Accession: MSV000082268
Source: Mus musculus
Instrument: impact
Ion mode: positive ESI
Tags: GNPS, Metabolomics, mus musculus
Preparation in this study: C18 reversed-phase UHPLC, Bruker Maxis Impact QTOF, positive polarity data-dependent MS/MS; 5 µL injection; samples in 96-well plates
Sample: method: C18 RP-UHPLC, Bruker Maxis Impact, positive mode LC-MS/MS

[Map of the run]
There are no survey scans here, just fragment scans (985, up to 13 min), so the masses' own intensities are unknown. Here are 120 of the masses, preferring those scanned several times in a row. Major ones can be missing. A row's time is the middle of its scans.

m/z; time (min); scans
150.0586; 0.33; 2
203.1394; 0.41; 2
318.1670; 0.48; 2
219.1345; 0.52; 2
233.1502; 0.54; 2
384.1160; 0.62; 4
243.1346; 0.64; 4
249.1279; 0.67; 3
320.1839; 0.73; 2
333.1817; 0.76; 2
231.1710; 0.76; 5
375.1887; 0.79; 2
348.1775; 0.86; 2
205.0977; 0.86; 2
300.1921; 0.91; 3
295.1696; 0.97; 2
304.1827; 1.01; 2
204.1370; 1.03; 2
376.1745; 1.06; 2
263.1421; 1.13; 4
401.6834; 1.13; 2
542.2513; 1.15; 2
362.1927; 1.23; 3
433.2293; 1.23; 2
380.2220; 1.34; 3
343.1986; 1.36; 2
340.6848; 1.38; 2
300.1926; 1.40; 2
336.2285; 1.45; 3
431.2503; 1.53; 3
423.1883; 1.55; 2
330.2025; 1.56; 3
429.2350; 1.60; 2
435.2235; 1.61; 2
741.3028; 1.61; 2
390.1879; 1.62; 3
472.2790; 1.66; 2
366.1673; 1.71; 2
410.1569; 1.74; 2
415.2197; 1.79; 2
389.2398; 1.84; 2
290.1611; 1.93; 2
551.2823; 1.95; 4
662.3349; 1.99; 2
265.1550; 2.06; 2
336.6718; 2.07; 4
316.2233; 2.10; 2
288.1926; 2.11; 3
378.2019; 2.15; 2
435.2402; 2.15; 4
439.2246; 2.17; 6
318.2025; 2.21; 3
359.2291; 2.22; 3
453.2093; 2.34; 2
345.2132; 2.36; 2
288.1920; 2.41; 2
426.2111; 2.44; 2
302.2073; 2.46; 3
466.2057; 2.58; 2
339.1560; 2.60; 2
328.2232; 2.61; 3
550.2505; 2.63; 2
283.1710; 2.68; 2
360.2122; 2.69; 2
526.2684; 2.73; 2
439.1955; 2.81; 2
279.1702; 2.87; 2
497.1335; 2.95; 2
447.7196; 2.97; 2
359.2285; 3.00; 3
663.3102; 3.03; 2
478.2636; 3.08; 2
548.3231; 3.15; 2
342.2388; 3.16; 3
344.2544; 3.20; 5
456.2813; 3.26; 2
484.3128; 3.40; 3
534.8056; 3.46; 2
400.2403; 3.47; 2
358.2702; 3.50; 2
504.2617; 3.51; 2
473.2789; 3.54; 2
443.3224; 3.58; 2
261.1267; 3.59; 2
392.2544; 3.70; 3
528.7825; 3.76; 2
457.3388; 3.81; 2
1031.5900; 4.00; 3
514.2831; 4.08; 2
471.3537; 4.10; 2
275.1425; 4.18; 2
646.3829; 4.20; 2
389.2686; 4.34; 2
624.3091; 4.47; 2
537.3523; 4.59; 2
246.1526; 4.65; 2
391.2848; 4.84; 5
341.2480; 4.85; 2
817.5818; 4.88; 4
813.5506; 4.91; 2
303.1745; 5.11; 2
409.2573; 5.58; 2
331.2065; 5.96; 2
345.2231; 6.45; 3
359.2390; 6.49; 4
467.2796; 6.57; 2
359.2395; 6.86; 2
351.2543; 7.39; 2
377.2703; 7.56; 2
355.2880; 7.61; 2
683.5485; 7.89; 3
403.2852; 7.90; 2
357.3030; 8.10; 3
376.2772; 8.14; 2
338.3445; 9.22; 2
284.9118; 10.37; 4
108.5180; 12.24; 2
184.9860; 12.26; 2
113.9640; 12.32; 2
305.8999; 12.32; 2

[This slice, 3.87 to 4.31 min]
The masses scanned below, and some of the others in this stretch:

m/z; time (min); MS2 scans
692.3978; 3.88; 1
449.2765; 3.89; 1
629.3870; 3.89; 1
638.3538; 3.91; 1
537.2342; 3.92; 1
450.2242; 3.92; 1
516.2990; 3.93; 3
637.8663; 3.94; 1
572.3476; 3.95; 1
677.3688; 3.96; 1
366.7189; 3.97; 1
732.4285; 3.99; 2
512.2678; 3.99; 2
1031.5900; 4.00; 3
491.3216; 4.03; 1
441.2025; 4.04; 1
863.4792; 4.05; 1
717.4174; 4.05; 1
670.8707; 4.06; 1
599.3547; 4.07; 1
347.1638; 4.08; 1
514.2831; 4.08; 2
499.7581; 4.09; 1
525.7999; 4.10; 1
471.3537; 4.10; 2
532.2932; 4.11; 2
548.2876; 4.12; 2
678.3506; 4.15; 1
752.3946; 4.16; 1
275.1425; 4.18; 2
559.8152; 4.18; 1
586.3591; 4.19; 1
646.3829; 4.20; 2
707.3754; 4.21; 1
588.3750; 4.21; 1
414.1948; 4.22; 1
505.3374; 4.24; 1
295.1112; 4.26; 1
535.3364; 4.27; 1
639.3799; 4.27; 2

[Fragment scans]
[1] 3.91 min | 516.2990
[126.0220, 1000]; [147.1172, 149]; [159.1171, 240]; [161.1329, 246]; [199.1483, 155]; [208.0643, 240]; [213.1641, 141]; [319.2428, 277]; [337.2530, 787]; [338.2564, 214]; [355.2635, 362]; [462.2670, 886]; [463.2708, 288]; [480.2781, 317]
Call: C26H46NO7S+; most likely C26H45NO7S as [M+H]+. No structure assigned. Class: Steroids and steroid derivatives.
Peaks:
- 480.2781 = C26H42NO5S+
- 462.2670 = C26H40NO4S+
- 213.1641 = C16H21+
- 208.0643 = C7H14NO4S+
- 199.1483 = C15H19+
- 161.1329 = C12H17+
- 159.1171 = C12H15+
- 147.1172 = C11H15+
- 126.0220 = C2H8NO3S+

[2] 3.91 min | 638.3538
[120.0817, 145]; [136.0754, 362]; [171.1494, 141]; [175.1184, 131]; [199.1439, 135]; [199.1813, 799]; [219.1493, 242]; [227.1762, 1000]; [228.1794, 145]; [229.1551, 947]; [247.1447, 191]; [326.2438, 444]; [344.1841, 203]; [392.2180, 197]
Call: Ion formula probably C34H48N5O7+. A better scan would help confirm this.
Peaks:
- 247.1447 = C14H19N2O2+
- 229.1551 = C11H21N2O3+
- 227.1762 = C12H23N2O2+
- 219.1493 = C13H19N2O+
- 199.1813 = C11H23N2O+
- 199.1439 = C10H19N2O2+
- 175.1184 = C6H15N4O2+
- 171.1494 = C9H19N2O+

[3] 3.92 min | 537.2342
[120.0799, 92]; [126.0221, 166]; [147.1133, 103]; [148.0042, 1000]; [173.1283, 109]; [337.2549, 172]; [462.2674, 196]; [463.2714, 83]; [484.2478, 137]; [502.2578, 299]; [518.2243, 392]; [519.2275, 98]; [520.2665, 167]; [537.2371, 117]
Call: Ion formula probably C26H42KO7S+. Another ion of the same compound would help confirm this.

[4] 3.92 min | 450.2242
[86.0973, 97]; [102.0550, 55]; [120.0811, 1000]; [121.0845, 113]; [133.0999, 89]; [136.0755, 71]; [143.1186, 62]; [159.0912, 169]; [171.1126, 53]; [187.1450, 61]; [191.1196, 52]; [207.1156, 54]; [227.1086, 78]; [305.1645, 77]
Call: By mass alone: 102.0550 C4H8NO2+, 86.0973 C5H12N+. Candidate ion formulas, none certain: C22H32N3O7+, score 0.11. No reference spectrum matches.

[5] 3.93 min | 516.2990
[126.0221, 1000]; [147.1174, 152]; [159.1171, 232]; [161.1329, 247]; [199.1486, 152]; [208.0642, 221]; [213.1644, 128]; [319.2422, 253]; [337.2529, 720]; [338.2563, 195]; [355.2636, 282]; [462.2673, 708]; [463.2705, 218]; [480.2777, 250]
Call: C26H46NO7S+; most likely C26H45NO7S as [M+H]+. No structure assigned. Class: Steroids and steroid derivatives.
Peaks:
- 480.2777 = C26H42NO5S+
- 462.2673 = C26H40NO4S+
- 213.1644 = C16H21+
- 208.0642 = C7H14NO4S+
- 199.1486 = C15H19+
- 161.1329 = C12H17+
- 159.1171 = C12H15+
- 147.1174 = C11H15+
- 126.0221 = C2H8NO3S+

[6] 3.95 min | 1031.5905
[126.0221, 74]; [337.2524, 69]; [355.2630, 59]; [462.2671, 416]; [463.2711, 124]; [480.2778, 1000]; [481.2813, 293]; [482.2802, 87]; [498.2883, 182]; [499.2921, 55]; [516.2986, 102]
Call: Ion formula C52H91N2O14S2+; adduct and structure open. Class: Steroids and steroid derivatives.
Peaks:
- 126.0221 = C2H8NO3S+

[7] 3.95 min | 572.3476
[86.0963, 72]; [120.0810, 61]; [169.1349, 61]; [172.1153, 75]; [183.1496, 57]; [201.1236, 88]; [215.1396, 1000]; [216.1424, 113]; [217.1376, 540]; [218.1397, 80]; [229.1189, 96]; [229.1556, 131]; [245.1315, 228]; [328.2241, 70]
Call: C27H50N5O6S+; most likely C27H49N5O6S as [M+H]+. No structure assigned.
Peaks:
- 229.1556 = C11H21N2O3+
- 229.1189 = C10H17N2O4+
- 217.1376 = C10H21N2OS+
- 215.1396 = C10H19N2O3+
- 201.1236 = C9H17N2O3+
- 183.1496 = C10H19N2O+
- 172.1153 = C9H18NS+
- 169.1349 = C9H17N2O+
- 86.0963 = C5H12N+

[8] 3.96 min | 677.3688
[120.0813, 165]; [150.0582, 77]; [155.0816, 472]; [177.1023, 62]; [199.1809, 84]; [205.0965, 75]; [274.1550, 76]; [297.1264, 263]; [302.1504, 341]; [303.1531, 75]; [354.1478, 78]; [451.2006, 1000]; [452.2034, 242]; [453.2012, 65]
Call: C33H53N6O7S+; most likely C33H52N6O7S as [M+H]+. No structure assigned. Class: Polypeptides.
Peaks:
- 274.1550 = C15H20N3O2+
- 205.0965 = C11H13N2O2+
- 199.1809 = C11H23N2O+
- 177.1023 = C10H13N2O+
- 155.0816 = C7H11N2O2+
- 150.0582 = C5H12NO2S+

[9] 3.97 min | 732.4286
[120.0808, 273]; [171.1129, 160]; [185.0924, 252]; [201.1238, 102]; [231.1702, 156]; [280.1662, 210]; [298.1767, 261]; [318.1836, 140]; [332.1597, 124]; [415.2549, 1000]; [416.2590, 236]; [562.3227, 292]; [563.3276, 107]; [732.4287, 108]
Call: C36H58N7O9+; most likely C36H57N7O9 as [M+H]+. No structure assigned.
Peaks:
- 732.4287 = precursor
- 280.1662 = C14H22N3O3+
- 231.1702 = C11H23N2O3+
- 201.1238 = C9H17N2O3+
- 185.0924 = C8H13N2O3+
- 171.1129 = C8H15N2O2+

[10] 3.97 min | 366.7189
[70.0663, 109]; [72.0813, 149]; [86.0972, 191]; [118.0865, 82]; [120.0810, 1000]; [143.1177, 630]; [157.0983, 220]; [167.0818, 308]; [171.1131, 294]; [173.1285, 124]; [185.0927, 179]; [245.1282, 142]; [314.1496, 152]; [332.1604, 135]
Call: By mass alone: 118.0865 C5H12NO2+, 86.0972 C5H12N+, 72.0813 C4H10N+, 70.0663 C4H8N+. No formula scored well. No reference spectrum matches.

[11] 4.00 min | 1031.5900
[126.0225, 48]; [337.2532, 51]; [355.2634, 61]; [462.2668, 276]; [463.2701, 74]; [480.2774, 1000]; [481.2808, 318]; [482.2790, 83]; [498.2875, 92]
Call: Ion formula C52H91N2O14S2+; adduct and structure open. Class: Steroids and steroid derivatives.
Peaks:
- 126.0225 = C2H8NO3S+

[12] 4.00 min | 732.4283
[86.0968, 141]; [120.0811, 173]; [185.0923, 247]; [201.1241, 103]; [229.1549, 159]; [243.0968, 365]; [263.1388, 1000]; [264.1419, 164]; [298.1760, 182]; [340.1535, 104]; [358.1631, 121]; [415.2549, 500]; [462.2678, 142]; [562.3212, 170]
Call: C36H58N7O9+; most likely C36H57N7O9 as [M+H]+. No structure assigned. A better scan would help confirm this.
Peaks:
- 263.1388 = C14H19N2O3+
- 229.1549 = C11H21N2O3+
- 201.1241 = C9H17N2O3+
- 185.0923 = C8H13N2O3+
- 86.0968 = C5H12N+

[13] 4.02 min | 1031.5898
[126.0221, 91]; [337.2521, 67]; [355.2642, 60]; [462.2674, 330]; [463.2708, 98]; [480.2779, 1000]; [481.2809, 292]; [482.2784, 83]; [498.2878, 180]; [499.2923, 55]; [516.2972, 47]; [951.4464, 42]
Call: Ion formula C52H91N2O14S2+; adduct and structure open. Class: Steroids and steroid derivatives.
Peaks:
- 126.0221 = C2H8NO3S+

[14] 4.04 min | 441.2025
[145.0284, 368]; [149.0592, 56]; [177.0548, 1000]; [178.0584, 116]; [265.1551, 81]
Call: Neutral formula C24H28N2O6 ([M+H]+); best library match Diferuloyl putrescine, SMILES COc1cc(C=CC(=O)NCCCCNC(=O)C=Cc2ccc(O)c(OC)c2)ccc1O. Compound class: Benzenoids > Phenols.
Peaks:
- 265.1551 = C14H21N2O3+ from *NCCCCNC(=O)C=Cc1ccc(O)c(OC)c1
- 177.0548 = C10H9O3+ feruloyl acylium
- 149.0592 = C9H9O2+ from *C=Cc1ccc(O)c(OC)c1
- 145.0284 = C9H5O2+

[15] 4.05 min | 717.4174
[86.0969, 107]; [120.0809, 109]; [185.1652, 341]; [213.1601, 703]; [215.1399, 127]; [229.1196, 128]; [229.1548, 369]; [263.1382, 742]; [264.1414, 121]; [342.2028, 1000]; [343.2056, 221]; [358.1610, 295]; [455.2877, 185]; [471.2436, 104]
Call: C36H57N6O9+; most likely C36H56N6O9 as [M+H]+. No structure assigned.
Peaks:
- 229.1548 = C11H21N2O3+
- 215.1399 = C10H19N2O3+
- 213.1601 = C11H21N2O2+
- 185.1652 = C10H21N2O+
- 86.0969 = C5H12N+

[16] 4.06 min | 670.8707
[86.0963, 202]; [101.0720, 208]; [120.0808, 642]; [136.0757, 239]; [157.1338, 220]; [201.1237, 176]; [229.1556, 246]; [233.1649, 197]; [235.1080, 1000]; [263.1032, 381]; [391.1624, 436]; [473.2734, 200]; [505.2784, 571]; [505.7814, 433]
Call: By mass alone: 101.0720 C4H9N2O+, 86.0963 C5H12N+. No formula scored well. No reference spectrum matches.

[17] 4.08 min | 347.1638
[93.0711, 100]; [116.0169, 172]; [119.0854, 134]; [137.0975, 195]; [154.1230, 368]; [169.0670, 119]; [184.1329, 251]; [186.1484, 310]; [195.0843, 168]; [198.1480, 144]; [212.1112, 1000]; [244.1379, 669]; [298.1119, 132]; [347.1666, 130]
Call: By mass alone: 93.0711 C7H9+. Candidate ion formulas, none certain: C15H27N2O5S+, score 0.17. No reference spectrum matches.

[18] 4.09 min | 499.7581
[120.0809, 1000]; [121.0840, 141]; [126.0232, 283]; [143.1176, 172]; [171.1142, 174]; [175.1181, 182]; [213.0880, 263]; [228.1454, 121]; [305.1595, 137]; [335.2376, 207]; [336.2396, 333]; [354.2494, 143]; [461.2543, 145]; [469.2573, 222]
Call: No formula scored well. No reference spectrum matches.

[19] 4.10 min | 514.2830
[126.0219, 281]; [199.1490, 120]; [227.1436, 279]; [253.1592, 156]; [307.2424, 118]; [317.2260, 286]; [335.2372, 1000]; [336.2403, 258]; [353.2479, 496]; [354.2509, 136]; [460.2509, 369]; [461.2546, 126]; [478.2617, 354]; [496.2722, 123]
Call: Likely 7-oxo-taurodeoxycholate, CC(CCC(=O)NCCS(=O)(=O)O)C1CCC2C3C(=O)CC4CC(O)CCC4(C)C3CC(O)C12C (C26H43NO7S, [M+H]+). Class: Steroids and steroid derivatives.
Peaks:
- 496.2722 = C26H42NO6S+
- 478.2617 = C26H40NO5S+
- 460.2509 = C26H38NO4S+
- 317.2260 = C24H29+
- 253.1592 = C18H21O+
- 227.1436 = C16H19O+
- 199.1490 = C15H19+
- 126.0219 = C2H8NO3S+
Ranked candidates for C26H43NO7S [M+H]+:
- 7-oxo-taurodeoxycholate, CC(CCC(=O)NCCS(=O)(=O)O)C1CCC2C3C(=O)CC4CC(O)CCC4(C)C3CC(O)C12C (70%)
- something else (30%)

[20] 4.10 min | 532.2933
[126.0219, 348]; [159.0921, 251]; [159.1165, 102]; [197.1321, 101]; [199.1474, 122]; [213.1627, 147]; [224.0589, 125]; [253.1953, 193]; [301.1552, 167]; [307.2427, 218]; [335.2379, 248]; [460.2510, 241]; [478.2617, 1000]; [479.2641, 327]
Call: C26H46NO8S+; most likely C26H45NO8S as [M+H]+. No structure assigned. Class: Steroids and steroid derivatives.
Peaks:
- 478.2617 = C26H40NO5S+
- 460.2510 = C26H38NO4S+
- 253.1953 = C19H25+
- 224.0589 = C7H14NO5S+
- 213.1627 = C16H21+
- 199.1474 = C15H19+
- 197.1321 = C15H17+
- 159.1165 = C12H15+
- 126.0219 = C2H8NO3S+
Ranked candidates for C26H45NO8S [M+H]+:
- CC(CC(O)C(=O)NCCS(=O)(=O)O)C1CCC2C3C(O)CC4CC(O)CCC4(C)C3CC(O)C12C (45%)
- CC(CC(O)C(=O)NCCS(=O)(=O)O)C1CC(O)C2C3C(O)CC4CC(O)CCC4(C)C3CCC12C (7%)
- something else (48%)

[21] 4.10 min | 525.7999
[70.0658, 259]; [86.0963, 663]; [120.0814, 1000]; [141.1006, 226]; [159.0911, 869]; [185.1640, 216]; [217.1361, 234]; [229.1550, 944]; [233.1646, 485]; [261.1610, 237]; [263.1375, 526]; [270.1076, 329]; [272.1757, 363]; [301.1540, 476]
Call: By mass alone: 86.0963 C5H12N+, 70.0658 C4H8N+. No formula scored well. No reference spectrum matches.

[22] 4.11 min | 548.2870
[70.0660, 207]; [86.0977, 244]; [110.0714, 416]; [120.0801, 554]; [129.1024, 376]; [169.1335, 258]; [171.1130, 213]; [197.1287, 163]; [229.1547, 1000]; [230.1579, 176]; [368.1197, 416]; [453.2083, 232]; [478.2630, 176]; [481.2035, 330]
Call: By mass alone: 86.0977 C5H12N+, 70.0660 C4H8N+. No formula scored well. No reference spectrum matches.

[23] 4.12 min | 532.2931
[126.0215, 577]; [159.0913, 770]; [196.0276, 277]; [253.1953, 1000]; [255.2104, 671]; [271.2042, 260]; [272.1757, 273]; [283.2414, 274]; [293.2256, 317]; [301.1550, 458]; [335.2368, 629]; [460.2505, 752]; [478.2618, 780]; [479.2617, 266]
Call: C26H46NO8S+; most likely C26H45NO8S as [M+H]+. No structure assigned. Class: Steroids and steroid derivatives.
Peaks:
- 478.2618 = C26H40NO5S+
- 460.2505 = C26H38NO4S+
- 335.2368 = C24H31O+
- 283.2414 = C21H31+
- 271.2042 = C19H27O+
- 255.2104 = C19H27+
- 253.1953 = C19H25+
- 196.0276 = C5H10NO5S+
- 126.0215 = C2H8NO3S+

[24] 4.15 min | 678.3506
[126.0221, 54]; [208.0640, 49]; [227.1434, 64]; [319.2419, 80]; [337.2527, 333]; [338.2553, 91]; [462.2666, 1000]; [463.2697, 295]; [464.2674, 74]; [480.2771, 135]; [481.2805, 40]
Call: C32H56NO12S+; most likely C32H55NO12S as [M+H]+. No structure assigned. Class: Steroids and steroid derivatives.
Peaks:
- 462.2666 = C22H40NO9+
- 319.2419 = C24H31+
- 227.1434 = C16H19O+
- 208.0640 = C7H14NO4S+
- 126.0221 = C2H8NO3S+
Ranked candidates for C32H55NO12S [M+H]+:
- CC(CCC(=O)NCCS(=O)(=O)O)C1CCC2C3C(O)CC4CC(OC5OC(CO)C(O)C(O)C5O)CCC4(C)C3CC(O)C12C (43%)
- something else (57%)

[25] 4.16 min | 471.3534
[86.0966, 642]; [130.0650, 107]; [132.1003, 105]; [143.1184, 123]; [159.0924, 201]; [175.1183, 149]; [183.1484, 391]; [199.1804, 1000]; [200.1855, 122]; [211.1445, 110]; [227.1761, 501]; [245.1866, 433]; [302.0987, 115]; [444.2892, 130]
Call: C24H47N4O5+; most likely C24H46N4O5 as [M+H]+. No structure assigned.
Peaks:
- 245.1866 = C12H25N2O3+
- 227.1761 = C12H23N2O2+
- 211.1445 = C11H19N2O2+
- 199.1804 = C11H23N2O+
- 183.1484 = C10H19N2O+
- 175.1183 = C6H15N4O2+
- 159.0924 = C10H11N2+
- 143.1184 = C7H15N2O+
- 130.0650 = C9H8N+
- 86.0966 = C5H12N+

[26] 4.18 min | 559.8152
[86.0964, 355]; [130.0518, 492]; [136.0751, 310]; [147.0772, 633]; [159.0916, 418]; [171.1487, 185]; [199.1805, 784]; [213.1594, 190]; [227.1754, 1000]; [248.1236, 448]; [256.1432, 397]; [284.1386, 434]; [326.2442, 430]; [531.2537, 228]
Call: By mass alone: 86.0964 C5H12N+. No formula scored well. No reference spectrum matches.

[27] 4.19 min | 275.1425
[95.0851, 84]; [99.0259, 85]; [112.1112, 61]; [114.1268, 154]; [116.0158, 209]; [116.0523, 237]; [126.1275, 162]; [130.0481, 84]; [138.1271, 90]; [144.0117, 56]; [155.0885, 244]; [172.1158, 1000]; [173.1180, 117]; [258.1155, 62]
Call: Candidate ion formulas, none certain: C12H23N2O3S+, score 0.71. Top candidate: [M+H]+ of C12H22N2O3S. Under C12H23N2O3S+: assigned ions: 258.1155 C12H20NO3S+, 172.1158 C9H18NS+, 155.0885 C9H15S+, 144.0117 C5H6NO2S+, 138.1271 C9H16N+, 126.1275 C8H16N+, 116.0523 C5H10NS+, 116.0158 C4H6NOS+, 114.1268 C7H16N+, 112.1112 C7H14N+, 99.0259 C5H7S+, 95.0851 C7H11+. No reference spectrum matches.

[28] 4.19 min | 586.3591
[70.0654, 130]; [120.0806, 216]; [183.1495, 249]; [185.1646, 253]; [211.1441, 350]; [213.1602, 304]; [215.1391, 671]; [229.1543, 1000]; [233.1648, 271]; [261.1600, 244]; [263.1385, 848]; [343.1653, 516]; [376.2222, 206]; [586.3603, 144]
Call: C31H48N5O6+; most likely C31H47N5O6 as [M+H]+. No structure assigned. Class: Polypeptides.
Peaks:
- 586.3603 = precursor
- 261.1600 = C15H21N2O2+
- 233.1648 = C14H21N2O+
- 229.1543 = C11H21N2O3+
- 215.1391 = C10H19N2O3+
- 213.1602 = C11H21N2O2+
- 211.1441 = C11H19N2O2+
- 185.1646 = C10H21N2O+
- 183.1495 = C10H19N2O+
- 70.0654 = C4H8N+

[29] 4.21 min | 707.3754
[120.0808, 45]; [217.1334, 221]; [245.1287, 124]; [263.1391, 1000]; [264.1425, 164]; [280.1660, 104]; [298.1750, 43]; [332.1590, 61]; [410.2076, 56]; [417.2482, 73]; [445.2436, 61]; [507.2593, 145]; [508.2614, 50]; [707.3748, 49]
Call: C37H51N6O8+; most likely C37H50N6O8 as [M+H]+. No structure assigned.
Peaks:
- 707.3748 = precursor
- 280.1660 = C14H22N3O3+
- 263.1391 = C14H19N2O3+
- 245.1287 = C14H17N2O2+
- 217.1334 = C13H17N2O+
Ranked candidates for C37H50N6O8 [M+H]+:
- CCC(C)C(N)C(=O)NC(CO)C(=O)N1CCCC1C(=O)NC(Cc1ccccc1)C(=O)N1CCCC1C(=O)NC(Cc1ccccc1)C(=O)O (in silico) (17%)
- CC(C)CC(N)C(=O)NC(CO)C(=O)N1CCCC1C(=O)NC(Cc1ccccc1)C(=O)N1CCCC1C(=O)NC(Cc1ccccc1)C(=O)O (in silico) (5%)
- something else (78%)

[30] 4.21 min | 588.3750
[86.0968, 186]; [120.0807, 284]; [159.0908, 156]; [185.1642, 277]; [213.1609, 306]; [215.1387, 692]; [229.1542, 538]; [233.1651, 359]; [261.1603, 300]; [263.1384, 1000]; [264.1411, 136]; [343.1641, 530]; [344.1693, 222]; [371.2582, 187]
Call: Ion formula probably C31H50N5O6+.
Peaks:
- 261.1603 = C15H21N2O2+
- 233.1651 = C14H21N2O+
- 229.1542 = C11H21N2O3+
- 215.1387 = C10H19N2O3+
- 213.1609 = C11H21N2O2+
- 185.1642 = C10H21N2O+
- 159.0908 = C10H11N2+
- 86.0968 = C5H12N+

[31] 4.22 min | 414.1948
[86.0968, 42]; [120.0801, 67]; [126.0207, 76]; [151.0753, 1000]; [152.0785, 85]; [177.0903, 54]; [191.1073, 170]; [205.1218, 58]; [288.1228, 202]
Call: Ion formula C20H32NO6S+; adduct and structure open. Class: Benzopyrans.
Peaks:
- 205.1218 = C13H17O2+
- 191.1073 = C12H15O2+
- 177.0903 = C11H13O2+
- 151.0753 = C9H11O2+
- 126.0207 = C2H8NO3S+
- 86.0968 = C5H12N+

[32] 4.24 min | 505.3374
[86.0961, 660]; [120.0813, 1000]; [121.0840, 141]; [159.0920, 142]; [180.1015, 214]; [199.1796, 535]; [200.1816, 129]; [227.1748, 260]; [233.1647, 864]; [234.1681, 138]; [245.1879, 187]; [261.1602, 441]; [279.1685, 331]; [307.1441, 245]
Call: C27H45N4O5+; most likely C27H44N4O5 as [M+H]+. No structure assigned. A better scan would help confirm this.
Peaks:
- 307.1441 = C14H19N4O4+
- 261.1602 = C15H21N2O2+
- 233.1647 = C14H21N2O+
- 227.1748 = C12H23N2O2+
- 199.1796 = C11H23N2O+
- 180.1015 = C10H14NO2+
- 159.0920 = C10H11N2+
- 86.0961 = C5H12N+

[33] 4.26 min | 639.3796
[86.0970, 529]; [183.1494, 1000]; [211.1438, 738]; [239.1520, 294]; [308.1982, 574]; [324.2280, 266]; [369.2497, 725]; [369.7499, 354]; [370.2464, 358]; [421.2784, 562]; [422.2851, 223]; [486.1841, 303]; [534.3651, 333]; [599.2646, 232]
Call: By mass alone: 86.0970 C5H12N+. No formula scored well. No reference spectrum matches.

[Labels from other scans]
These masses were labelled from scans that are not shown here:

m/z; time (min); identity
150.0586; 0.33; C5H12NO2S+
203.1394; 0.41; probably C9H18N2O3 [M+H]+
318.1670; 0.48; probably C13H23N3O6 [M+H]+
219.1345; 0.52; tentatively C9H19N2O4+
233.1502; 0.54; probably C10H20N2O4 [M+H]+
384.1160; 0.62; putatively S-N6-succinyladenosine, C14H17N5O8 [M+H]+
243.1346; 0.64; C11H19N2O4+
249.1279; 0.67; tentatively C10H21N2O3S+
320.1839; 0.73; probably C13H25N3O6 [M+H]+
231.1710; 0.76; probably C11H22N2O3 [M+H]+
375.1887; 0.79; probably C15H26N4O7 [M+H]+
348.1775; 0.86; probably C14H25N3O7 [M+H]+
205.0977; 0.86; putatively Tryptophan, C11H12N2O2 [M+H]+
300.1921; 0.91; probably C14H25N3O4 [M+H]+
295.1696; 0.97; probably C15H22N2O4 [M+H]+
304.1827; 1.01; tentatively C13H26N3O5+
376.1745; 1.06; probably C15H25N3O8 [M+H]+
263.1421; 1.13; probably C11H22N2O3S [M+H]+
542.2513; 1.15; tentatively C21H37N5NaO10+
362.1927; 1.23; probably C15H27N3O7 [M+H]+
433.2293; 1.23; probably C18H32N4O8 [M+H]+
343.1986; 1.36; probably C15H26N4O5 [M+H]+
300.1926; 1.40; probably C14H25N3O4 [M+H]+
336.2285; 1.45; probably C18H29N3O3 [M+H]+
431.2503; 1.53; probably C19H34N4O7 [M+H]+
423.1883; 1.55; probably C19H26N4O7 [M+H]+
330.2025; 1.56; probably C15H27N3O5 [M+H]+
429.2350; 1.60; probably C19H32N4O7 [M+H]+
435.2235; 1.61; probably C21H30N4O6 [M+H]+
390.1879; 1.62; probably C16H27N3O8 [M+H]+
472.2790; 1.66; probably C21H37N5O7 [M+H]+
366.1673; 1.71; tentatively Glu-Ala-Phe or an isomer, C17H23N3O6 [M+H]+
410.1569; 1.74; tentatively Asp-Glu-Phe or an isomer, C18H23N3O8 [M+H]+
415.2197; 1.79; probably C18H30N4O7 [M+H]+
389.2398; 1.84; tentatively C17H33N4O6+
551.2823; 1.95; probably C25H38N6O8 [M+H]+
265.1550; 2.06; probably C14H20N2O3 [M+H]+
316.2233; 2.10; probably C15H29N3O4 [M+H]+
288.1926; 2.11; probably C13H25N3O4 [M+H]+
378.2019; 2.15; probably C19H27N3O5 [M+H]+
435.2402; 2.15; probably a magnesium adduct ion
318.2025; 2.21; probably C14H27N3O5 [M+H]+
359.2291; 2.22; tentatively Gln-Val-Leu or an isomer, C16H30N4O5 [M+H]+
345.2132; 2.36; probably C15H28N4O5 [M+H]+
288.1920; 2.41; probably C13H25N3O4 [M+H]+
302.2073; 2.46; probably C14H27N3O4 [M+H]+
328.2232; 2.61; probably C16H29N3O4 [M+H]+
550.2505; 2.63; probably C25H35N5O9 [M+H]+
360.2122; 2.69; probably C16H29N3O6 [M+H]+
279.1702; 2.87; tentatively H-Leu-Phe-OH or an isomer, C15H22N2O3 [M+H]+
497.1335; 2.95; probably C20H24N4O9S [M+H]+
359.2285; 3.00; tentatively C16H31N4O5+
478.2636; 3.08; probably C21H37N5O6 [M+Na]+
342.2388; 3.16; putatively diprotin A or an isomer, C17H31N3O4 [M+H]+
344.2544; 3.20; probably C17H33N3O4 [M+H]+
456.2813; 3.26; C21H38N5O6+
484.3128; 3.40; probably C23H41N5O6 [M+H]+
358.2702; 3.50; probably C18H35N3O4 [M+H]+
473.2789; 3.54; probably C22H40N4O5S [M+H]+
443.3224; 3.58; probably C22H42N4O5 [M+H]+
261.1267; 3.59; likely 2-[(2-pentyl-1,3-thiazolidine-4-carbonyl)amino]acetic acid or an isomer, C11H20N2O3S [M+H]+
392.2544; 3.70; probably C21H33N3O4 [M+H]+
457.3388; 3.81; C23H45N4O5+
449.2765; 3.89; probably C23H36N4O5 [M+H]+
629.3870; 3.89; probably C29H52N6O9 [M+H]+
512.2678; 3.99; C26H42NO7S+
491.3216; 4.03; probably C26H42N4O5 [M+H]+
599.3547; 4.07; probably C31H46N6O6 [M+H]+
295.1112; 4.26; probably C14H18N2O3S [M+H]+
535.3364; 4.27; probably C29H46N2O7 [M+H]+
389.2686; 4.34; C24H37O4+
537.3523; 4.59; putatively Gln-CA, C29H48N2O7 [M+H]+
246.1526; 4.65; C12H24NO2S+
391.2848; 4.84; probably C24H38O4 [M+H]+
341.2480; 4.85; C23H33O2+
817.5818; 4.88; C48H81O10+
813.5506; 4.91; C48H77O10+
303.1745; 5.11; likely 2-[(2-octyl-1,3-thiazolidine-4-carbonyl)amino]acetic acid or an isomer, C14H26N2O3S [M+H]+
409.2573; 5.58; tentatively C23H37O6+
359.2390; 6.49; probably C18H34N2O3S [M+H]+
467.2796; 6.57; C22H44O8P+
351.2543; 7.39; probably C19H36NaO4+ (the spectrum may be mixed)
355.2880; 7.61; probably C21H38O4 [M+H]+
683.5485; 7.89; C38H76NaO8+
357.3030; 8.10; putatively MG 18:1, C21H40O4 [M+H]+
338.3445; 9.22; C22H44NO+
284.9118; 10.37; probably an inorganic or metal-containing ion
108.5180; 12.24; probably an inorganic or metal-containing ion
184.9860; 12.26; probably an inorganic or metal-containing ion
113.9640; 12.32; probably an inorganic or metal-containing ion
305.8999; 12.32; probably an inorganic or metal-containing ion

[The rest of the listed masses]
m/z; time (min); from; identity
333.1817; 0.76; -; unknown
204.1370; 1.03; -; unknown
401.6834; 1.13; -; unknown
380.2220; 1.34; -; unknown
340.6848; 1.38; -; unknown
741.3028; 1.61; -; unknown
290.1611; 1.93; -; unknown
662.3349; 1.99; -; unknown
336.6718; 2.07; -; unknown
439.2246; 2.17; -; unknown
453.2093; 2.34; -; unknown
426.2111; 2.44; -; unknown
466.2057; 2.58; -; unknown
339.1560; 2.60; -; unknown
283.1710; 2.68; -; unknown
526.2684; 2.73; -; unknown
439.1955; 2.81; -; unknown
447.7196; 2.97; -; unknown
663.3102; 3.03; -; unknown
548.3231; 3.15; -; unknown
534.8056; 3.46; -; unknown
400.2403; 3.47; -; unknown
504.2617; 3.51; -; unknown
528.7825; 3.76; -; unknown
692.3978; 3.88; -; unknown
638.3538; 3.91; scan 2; tentatively C34H48N5O7+
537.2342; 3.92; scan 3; tentatively C26H42KO7S+
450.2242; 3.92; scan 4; unknown
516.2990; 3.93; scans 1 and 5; probably C26H45NO7S [M+H]+
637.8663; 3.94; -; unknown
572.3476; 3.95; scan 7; probably C27H49N5O6S [M+H]+
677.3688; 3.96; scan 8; probably C33H52N6O7S [M+H]+
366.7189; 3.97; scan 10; unknown
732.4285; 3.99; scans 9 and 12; probably C36H57N7O9 [M+H]+
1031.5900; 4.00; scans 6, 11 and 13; C52H91N2O14S2+
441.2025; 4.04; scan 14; putatively Diferuloyl putrescine, C24H28N2O6 [M+H]+
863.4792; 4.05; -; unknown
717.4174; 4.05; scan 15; probably C36H56N6O9 [M+H]+
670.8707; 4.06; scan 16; unknown
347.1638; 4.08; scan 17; unknown
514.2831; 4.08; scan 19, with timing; likely 7-oxo-taurodeoxycholate, C26H43NO7S [M+H]+, though it may just be [M+H-H2O]+ of the molecule that gives 532.2932 (C26H45NO8S)
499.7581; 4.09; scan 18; unknown
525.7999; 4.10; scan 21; unknown
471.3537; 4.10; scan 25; probably C24H46N4O5 [M+H]+
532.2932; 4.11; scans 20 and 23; probably C26H45NO8S [M+H]+
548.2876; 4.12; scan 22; unknown
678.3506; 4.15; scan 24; probably C32H55NO12S [M+H]+
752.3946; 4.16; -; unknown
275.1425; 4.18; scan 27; unknown
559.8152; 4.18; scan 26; unknown
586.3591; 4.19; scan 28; probably C31H47N5O6 [M+H]+
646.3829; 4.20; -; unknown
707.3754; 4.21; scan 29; probably C37H50N6O8 [M+H]+
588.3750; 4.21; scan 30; tentatively C31H50N5O6+
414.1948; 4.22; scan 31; C20H32NO6S+
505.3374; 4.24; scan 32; probably C27H44N4O5 [M+H]+
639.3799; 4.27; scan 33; unknown
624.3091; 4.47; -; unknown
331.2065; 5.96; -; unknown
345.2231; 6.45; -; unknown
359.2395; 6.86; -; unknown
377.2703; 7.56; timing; probably [M+Na]+ of the molecule that gives 355.2880 (C21H38O4)
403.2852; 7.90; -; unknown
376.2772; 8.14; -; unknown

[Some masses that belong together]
- At 7.61 min, 2 masses probably come from one molecule, C21H38O4: 355.2880 [M+H]+ and 377.2703 [M+Na]+.